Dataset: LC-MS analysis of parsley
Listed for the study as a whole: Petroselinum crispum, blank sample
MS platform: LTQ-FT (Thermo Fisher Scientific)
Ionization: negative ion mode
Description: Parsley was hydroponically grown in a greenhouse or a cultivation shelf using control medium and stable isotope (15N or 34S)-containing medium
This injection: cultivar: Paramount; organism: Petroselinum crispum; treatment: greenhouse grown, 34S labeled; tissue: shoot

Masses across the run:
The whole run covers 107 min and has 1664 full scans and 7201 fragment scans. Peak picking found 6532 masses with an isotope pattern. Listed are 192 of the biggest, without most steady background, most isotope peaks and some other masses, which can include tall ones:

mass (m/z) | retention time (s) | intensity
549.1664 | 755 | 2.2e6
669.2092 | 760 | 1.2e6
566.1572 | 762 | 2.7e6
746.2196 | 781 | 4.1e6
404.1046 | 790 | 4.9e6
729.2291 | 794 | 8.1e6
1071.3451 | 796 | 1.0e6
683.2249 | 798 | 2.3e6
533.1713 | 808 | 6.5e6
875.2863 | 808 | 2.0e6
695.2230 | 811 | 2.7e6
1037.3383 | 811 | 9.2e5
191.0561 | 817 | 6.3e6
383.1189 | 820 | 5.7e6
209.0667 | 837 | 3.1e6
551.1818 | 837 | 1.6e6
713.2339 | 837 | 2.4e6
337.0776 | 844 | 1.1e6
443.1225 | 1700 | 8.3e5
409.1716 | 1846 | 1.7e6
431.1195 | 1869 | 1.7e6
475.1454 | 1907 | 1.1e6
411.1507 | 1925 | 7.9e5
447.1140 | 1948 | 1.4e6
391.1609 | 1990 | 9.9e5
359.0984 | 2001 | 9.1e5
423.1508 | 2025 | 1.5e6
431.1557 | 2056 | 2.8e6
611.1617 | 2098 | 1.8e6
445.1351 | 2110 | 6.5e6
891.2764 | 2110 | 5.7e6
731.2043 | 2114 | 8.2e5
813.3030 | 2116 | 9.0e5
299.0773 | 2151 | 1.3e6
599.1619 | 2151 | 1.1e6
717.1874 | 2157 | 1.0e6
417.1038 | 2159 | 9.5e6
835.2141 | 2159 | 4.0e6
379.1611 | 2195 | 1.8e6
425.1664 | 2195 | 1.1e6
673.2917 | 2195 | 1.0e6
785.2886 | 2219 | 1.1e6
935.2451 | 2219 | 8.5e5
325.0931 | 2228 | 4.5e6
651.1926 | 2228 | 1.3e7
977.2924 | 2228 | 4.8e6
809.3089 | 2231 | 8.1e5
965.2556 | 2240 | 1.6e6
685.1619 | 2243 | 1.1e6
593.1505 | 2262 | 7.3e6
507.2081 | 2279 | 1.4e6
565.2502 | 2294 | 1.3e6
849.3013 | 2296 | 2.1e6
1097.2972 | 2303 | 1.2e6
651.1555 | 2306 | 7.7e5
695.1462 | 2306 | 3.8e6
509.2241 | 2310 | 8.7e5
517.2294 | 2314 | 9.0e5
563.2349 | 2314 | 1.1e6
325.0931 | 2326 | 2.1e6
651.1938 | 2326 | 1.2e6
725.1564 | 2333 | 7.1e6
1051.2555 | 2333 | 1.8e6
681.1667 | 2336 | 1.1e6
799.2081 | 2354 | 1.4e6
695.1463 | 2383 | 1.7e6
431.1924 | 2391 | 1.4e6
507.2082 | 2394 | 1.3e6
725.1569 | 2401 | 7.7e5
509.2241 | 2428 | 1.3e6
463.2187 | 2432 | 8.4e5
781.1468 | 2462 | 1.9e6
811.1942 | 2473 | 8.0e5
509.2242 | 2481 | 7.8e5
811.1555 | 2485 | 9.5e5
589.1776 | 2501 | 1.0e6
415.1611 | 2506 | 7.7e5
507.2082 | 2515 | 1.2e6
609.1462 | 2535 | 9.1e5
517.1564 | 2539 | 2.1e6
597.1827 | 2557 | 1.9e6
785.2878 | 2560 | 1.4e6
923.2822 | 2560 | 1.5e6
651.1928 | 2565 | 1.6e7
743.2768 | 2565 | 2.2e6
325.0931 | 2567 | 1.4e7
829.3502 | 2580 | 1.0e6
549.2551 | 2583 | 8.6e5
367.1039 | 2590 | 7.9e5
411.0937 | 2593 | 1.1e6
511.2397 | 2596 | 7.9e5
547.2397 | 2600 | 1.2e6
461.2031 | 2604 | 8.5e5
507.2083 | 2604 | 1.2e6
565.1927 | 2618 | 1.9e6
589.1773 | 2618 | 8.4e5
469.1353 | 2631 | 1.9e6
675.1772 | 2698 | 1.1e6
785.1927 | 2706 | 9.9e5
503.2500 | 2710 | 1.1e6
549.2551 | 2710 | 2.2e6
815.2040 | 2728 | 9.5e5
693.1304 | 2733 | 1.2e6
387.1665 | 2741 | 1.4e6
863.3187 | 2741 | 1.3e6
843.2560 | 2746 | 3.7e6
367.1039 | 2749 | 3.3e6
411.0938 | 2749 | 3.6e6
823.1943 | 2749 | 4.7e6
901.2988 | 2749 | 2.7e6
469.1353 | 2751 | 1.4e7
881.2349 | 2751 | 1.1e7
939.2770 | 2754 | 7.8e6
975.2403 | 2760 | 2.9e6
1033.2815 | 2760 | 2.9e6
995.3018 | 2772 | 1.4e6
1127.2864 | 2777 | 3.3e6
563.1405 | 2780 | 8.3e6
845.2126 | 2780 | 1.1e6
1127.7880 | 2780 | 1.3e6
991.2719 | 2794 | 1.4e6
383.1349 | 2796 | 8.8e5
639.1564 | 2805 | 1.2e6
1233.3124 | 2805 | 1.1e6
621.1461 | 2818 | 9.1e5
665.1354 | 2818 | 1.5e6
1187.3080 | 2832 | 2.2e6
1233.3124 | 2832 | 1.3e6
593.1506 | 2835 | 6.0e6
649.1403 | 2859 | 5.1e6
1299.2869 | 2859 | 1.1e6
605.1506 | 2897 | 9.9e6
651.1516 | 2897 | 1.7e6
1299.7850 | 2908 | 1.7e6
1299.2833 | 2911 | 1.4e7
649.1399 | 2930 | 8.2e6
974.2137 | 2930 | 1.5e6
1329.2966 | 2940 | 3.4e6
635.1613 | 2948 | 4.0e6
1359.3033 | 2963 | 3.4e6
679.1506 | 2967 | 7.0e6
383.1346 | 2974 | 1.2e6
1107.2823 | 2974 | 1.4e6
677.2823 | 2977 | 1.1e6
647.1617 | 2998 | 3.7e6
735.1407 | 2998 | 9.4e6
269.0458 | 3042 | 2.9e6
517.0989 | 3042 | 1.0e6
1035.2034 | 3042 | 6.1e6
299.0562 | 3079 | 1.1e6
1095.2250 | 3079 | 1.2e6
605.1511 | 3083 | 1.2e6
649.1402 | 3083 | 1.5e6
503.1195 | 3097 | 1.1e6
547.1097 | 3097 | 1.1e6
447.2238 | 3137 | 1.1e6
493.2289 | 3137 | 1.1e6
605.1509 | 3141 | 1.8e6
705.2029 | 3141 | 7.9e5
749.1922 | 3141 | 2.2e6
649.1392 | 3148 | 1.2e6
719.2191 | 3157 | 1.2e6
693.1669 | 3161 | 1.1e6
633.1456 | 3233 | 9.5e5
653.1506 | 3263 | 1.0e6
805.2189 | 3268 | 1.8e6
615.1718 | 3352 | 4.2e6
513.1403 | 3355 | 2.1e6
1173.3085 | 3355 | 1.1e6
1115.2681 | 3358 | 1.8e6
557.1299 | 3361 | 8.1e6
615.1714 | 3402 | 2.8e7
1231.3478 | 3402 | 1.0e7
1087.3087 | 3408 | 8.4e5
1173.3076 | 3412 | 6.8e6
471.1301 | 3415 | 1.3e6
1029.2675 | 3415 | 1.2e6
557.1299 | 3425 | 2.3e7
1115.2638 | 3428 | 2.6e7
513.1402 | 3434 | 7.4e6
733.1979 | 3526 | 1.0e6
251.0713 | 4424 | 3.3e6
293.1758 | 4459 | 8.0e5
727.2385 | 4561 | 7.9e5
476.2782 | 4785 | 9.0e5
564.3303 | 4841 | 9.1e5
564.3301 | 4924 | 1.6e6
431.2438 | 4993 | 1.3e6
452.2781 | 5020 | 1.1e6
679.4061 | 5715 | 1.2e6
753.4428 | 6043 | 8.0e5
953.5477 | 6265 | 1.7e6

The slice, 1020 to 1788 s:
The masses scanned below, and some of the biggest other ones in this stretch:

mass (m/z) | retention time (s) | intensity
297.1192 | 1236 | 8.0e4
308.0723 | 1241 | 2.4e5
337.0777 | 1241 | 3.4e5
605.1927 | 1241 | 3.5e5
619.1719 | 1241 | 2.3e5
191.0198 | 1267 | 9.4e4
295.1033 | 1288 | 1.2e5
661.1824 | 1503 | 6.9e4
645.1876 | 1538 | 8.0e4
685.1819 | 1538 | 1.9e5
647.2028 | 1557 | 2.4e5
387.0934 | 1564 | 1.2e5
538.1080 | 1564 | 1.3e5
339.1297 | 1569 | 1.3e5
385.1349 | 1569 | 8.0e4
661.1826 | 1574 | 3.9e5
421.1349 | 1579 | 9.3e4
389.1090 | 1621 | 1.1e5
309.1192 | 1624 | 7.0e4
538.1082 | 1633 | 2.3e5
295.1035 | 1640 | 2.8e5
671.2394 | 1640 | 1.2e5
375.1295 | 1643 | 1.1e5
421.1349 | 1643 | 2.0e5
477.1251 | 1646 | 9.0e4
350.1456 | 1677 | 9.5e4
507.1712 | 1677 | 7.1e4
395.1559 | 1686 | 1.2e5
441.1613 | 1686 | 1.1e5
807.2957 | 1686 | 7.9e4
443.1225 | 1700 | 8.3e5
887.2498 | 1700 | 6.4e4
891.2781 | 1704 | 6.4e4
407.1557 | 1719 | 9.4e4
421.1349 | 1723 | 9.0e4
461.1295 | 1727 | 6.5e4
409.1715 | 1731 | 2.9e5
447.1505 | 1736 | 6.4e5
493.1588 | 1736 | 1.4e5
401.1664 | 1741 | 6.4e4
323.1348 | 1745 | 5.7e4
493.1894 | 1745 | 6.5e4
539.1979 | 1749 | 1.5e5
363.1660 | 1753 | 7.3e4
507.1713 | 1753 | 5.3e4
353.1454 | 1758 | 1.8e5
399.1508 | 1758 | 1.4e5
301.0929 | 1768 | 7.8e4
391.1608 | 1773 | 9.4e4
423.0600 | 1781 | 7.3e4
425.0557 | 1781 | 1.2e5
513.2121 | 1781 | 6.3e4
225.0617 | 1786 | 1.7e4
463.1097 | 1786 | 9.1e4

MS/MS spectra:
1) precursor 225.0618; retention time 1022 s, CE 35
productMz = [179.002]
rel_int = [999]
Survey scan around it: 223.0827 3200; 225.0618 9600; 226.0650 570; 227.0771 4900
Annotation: Composition C7H13O8-; not identified further. A better scan would help confirm this. Some main peaks are unassigned, so the spectrum may be mixed.

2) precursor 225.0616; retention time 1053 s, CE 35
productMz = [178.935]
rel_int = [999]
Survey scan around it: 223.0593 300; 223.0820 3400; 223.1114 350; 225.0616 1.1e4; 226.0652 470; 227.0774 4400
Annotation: Composition C7H13O8-; not identified further. A better scan would help confirm this. Some main peaks are unassigned, so the spectrum may be mixed.

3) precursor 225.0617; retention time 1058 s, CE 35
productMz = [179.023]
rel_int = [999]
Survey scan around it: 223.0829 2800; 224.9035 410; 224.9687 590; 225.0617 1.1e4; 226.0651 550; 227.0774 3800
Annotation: Composition C7H13O8-; not identified further. A better scan would help confirm this. Some main peaks are unassigned, so the spectrum may be mixed.

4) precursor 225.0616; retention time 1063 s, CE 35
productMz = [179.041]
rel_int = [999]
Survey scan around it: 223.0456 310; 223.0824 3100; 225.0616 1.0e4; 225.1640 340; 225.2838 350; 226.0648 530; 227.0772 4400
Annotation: Best ion formula, uncertain: C7H13O8-. Another ion of the same compound would help confirm this. Some main peaks are unassigned, so the spectrum may be mixed.

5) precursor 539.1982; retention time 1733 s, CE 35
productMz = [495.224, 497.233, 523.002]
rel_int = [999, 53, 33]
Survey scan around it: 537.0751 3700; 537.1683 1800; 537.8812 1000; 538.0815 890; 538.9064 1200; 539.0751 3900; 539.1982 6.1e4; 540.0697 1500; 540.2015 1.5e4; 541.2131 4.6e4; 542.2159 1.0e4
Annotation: Best ion formula, uncertain: C22H35O15-. A better scan would help confirm this. Some main peaks are unassigned, so the spectrum may be mixed.

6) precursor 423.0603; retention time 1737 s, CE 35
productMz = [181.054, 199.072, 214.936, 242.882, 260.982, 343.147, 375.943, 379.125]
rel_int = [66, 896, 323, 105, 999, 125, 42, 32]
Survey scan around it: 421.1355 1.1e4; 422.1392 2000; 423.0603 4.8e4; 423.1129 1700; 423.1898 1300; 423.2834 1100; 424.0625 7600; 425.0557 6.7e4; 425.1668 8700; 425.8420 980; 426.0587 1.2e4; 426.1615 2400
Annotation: Ranked ion formulas (unconfirmed): C18H16ClN2O8-, score 0.48.

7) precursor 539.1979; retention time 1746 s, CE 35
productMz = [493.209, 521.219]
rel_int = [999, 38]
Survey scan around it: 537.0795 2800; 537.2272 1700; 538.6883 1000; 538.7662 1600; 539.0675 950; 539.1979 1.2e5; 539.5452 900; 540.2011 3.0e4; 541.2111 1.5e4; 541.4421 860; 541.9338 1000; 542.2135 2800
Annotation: Best ion formula, uncertain: C22H35O15-. A better scan would help confirm this. Some main peaks are unassigned, so the spectrum may be mixed.

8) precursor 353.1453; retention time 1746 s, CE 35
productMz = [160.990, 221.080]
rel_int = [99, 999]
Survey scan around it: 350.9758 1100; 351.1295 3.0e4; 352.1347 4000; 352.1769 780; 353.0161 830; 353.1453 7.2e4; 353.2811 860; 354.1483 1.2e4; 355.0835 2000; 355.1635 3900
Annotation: Best ion formula, uncertain: C14H25O10-. A better scan would help confirm this.

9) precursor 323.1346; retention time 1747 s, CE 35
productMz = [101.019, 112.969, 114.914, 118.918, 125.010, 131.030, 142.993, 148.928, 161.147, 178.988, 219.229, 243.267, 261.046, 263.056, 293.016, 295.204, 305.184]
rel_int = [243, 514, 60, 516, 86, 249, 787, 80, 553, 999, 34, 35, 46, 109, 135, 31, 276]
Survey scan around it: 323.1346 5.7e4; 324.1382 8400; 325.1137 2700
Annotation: Best ion formula, uncertain: C13H23O9-. A better scan would help confirm this. Some main peaks are unassigned, so the spectrum may be mixed.

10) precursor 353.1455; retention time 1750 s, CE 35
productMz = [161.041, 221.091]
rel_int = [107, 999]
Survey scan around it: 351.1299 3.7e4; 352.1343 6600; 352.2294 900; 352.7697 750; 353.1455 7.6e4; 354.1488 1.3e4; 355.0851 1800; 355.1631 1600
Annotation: Best ion formula, uncertain: C14H25O10-. A better scan would help confirm this. Some main peaks are unassigned, so the spectrum may be mixed.

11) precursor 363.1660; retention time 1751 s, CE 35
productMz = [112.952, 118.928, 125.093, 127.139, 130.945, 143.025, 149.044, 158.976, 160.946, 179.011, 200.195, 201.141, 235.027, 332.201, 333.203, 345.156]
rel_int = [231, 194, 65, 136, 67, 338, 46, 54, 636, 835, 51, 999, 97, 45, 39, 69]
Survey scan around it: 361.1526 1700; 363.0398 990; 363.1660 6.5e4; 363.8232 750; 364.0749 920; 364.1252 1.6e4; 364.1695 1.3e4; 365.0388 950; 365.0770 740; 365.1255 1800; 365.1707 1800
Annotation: Best ion formula, uncertain: C16H27O9-. Another ion of the same compound would help confirm this. Some main peaks are unassigned, so the spectrum may be mixed.

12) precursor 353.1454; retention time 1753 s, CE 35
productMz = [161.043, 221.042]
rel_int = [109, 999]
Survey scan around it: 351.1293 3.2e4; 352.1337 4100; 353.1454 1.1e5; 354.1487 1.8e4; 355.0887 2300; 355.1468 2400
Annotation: Best ion formula, uncertain: C14H25O10-. A better scan would help confirm this. Some main peaks are unassigned, so the spectrum may be mixed.

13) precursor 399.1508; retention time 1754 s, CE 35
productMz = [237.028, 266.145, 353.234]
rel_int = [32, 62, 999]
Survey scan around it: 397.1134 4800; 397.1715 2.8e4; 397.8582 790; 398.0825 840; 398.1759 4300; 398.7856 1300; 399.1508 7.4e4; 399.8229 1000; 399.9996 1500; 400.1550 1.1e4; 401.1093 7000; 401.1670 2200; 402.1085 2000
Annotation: Best ion formula, uncertain: C15H27O12-. Another ion of the same compound would help confirm this. Some main peaks are unassigned, so the spectrum may be mixed.

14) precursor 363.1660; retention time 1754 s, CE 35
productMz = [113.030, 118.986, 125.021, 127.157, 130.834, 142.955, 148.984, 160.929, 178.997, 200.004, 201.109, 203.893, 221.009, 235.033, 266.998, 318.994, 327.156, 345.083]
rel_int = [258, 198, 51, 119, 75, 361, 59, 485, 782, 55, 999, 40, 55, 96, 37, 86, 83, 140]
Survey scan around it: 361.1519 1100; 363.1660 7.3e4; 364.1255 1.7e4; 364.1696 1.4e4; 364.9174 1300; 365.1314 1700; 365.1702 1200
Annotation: Best ion formula, uncertain: C16H27O9-. Another ion of the same compound would help confirm this. Some main peaks are unassigned, so the spectrum may be mixed.

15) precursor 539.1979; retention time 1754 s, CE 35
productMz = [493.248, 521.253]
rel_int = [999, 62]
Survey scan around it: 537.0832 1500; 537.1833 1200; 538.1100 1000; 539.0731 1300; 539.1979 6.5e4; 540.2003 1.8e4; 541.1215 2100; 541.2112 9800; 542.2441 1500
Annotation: Best ion formula, uncertain: C22H35O15-. A better scan would help confirm this. Some main peaks are unassigned, so the spectrum may be mixed.

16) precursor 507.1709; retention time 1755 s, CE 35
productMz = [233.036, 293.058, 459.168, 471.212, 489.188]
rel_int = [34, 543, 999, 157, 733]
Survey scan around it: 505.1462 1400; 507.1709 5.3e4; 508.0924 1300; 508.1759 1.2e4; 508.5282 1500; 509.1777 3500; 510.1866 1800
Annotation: Best ion formula, uncertain: C19H30F3O12-. Another ion of the same compound would help confirm this. Some main peaks are unassigned, so the spectrum may be mixed.

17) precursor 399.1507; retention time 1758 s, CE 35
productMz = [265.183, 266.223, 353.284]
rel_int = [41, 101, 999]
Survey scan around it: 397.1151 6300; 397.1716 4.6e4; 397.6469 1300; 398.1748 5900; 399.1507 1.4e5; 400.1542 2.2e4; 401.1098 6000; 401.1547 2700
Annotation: Best ion formula, uncertain: C15H27O12-. Another ion of the same compound would help confirm this. Some main peaks are unassigned, so the spectrum may be mixed.

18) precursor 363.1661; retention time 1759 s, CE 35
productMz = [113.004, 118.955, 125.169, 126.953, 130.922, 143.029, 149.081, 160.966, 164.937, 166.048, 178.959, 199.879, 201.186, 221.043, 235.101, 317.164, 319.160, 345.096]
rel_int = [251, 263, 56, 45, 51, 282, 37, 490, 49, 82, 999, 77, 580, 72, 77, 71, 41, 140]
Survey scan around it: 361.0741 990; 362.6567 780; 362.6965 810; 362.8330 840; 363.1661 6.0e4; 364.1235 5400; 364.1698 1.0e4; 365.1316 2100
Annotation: Best ion formula, uncertain: C16H27O9-. Another ion of the same compound would help confirm this. Some main peaks are unassigned, so the spectrum may be mixed.

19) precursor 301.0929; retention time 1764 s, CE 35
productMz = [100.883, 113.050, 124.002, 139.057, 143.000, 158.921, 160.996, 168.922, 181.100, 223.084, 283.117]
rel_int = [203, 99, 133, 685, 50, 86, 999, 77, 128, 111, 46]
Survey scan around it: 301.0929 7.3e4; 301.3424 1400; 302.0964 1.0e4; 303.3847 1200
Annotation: Best ion formula, uncertain: C13H17O8-. A better scan would help confirm this. Some main peaks are unassigned, so the spectrum may be mixed.

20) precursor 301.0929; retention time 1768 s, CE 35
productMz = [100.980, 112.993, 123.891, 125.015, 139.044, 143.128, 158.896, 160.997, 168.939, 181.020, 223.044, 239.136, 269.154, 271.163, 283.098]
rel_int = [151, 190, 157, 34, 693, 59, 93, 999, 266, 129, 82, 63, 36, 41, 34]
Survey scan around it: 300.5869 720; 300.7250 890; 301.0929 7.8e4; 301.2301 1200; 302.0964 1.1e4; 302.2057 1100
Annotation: Best ion formula, uncertain: C13H17O8-. A better scan would help confirm this. Some main peaks are unassigned, so the spectrum may be mixed.

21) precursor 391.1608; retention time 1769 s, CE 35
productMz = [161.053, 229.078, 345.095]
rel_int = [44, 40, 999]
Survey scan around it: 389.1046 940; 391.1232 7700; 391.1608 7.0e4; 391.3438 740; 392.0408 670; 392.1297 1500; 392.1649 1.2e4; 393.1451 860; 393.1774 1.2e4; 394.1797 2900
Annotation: Best ion formula, uncertain: C17H27O10-. Another ion of the same compound would help confirm this. Some main peaks are unassigned, so the spectrum may be mixed.

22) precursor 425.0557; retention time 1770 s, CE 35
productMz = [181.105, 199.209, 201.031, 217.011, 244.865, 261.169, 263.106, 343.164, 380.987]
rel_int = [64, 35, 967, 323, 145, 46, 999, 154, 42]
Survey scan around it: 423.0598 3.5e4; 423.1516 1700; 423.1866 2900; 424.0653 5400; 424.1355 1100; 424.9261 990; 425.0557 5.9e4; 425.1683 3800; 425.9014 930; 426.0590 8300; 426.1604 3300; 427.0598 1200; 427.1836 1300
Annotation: Ranked ion formulas (unconfirmed): C19H13N4O6S-, score 0.17.

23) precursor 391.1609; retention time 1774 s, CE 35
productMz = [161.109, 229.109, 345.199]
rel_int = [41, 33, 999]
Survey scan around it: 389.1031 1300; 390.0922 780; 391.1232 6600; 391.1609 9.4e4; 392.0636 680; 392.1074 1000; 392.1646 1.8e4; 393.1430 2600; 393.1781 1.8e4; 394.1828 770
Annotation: Best ion formula, uncertain: C17H27O10-. Another ion of the same compound would help confirm this. Some main peaks are unassigned, so the spectrum may be mixed.

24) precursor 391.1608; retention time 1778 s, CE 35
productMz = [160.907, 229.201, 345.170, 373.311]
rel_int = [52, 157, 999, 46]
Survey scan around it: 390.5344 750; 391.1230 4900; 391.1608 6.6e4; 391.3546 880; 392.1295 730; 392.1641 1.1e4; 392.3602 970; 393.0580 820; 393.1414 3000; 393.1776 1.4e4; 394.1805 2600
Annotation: Best ion formula, uncertain: C17H27O10-. Another ion of the same compound would help confirm this. Some main peaks are unassigned, so the spectrum may be mixed.

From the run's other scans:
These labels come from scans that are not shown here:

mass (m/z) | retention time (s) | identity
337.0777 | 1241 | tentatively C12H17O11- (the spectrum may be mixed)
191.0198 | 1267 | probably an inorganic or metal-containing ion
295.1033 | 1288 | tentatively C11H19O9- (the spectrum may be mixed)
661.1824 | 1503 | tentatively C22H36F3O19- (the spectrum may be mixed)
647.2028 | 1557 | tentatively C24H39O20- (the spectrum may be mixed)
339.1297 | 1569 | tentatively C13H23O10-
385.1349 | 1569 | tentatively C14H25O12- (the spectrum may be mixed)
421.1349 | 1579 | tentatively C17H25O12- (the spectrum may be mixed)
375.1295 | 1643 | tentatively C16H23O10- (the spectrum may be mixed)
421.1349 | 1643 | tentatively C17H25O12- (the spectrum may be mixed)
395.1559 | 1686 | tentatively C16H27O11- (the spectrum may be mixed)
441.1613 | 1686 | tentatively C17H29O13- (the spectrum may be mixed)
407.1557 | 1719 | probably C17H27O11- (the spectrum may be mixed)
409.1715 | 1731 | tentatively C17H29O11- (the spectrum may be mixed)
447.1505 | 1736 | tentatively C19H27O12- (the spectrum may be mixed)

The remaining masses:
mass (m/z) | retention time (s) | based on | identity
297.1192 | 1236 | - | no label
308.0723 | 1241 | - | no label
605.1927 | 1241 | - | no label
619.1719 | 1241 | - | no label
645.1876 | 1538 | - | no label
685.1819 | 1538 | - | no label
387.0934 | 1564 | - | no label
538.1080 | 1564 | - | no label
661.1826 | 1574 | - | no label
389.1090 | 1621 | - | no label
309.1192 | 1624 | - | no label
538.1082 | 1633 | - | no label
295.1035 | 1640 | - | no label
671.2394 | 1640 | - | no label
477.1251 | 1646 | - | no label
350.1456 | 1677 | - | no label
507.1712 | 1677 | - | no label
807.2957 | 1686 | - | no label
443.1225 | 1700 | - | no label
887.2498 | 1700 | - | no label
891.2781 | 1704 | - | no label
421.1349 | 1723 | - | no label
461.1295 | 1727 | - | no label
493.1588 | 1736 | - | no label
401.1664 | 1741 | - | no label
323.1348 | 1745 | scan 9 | tentatively C13H23O9- (the spectrum may be mixed)
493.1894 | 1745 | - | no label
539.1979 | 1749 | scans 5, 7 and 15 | tentatively C22H35O15- (the spectrum may be mixed)
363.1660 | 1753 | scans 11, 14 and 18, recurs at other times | tentatively C16H27O9- (the spectrum may be mixed) (perhaps background, or a peak's tail)
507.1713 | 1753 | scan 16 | tentatively C19H30F3O12- (the spectrum may be mixed)
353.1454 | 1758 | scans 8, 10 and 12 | tentatively C14H25O10-
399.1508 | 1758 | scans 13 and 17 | tentatively C15H27O12- (the spectrum may be mixed)
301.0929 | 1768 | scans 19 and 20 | tentatively C13H17O8- (the spectrum may be mixed)
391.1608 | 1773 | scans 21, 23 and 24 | tentatively C17H27O10- (the spectrum may be mixed)
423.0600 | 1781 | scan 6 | no label
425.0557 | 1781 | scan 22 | no label
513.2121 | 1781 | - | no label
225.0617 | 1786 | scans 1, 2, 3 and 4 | probably C7H13O8- (the spectrum may be mixed)
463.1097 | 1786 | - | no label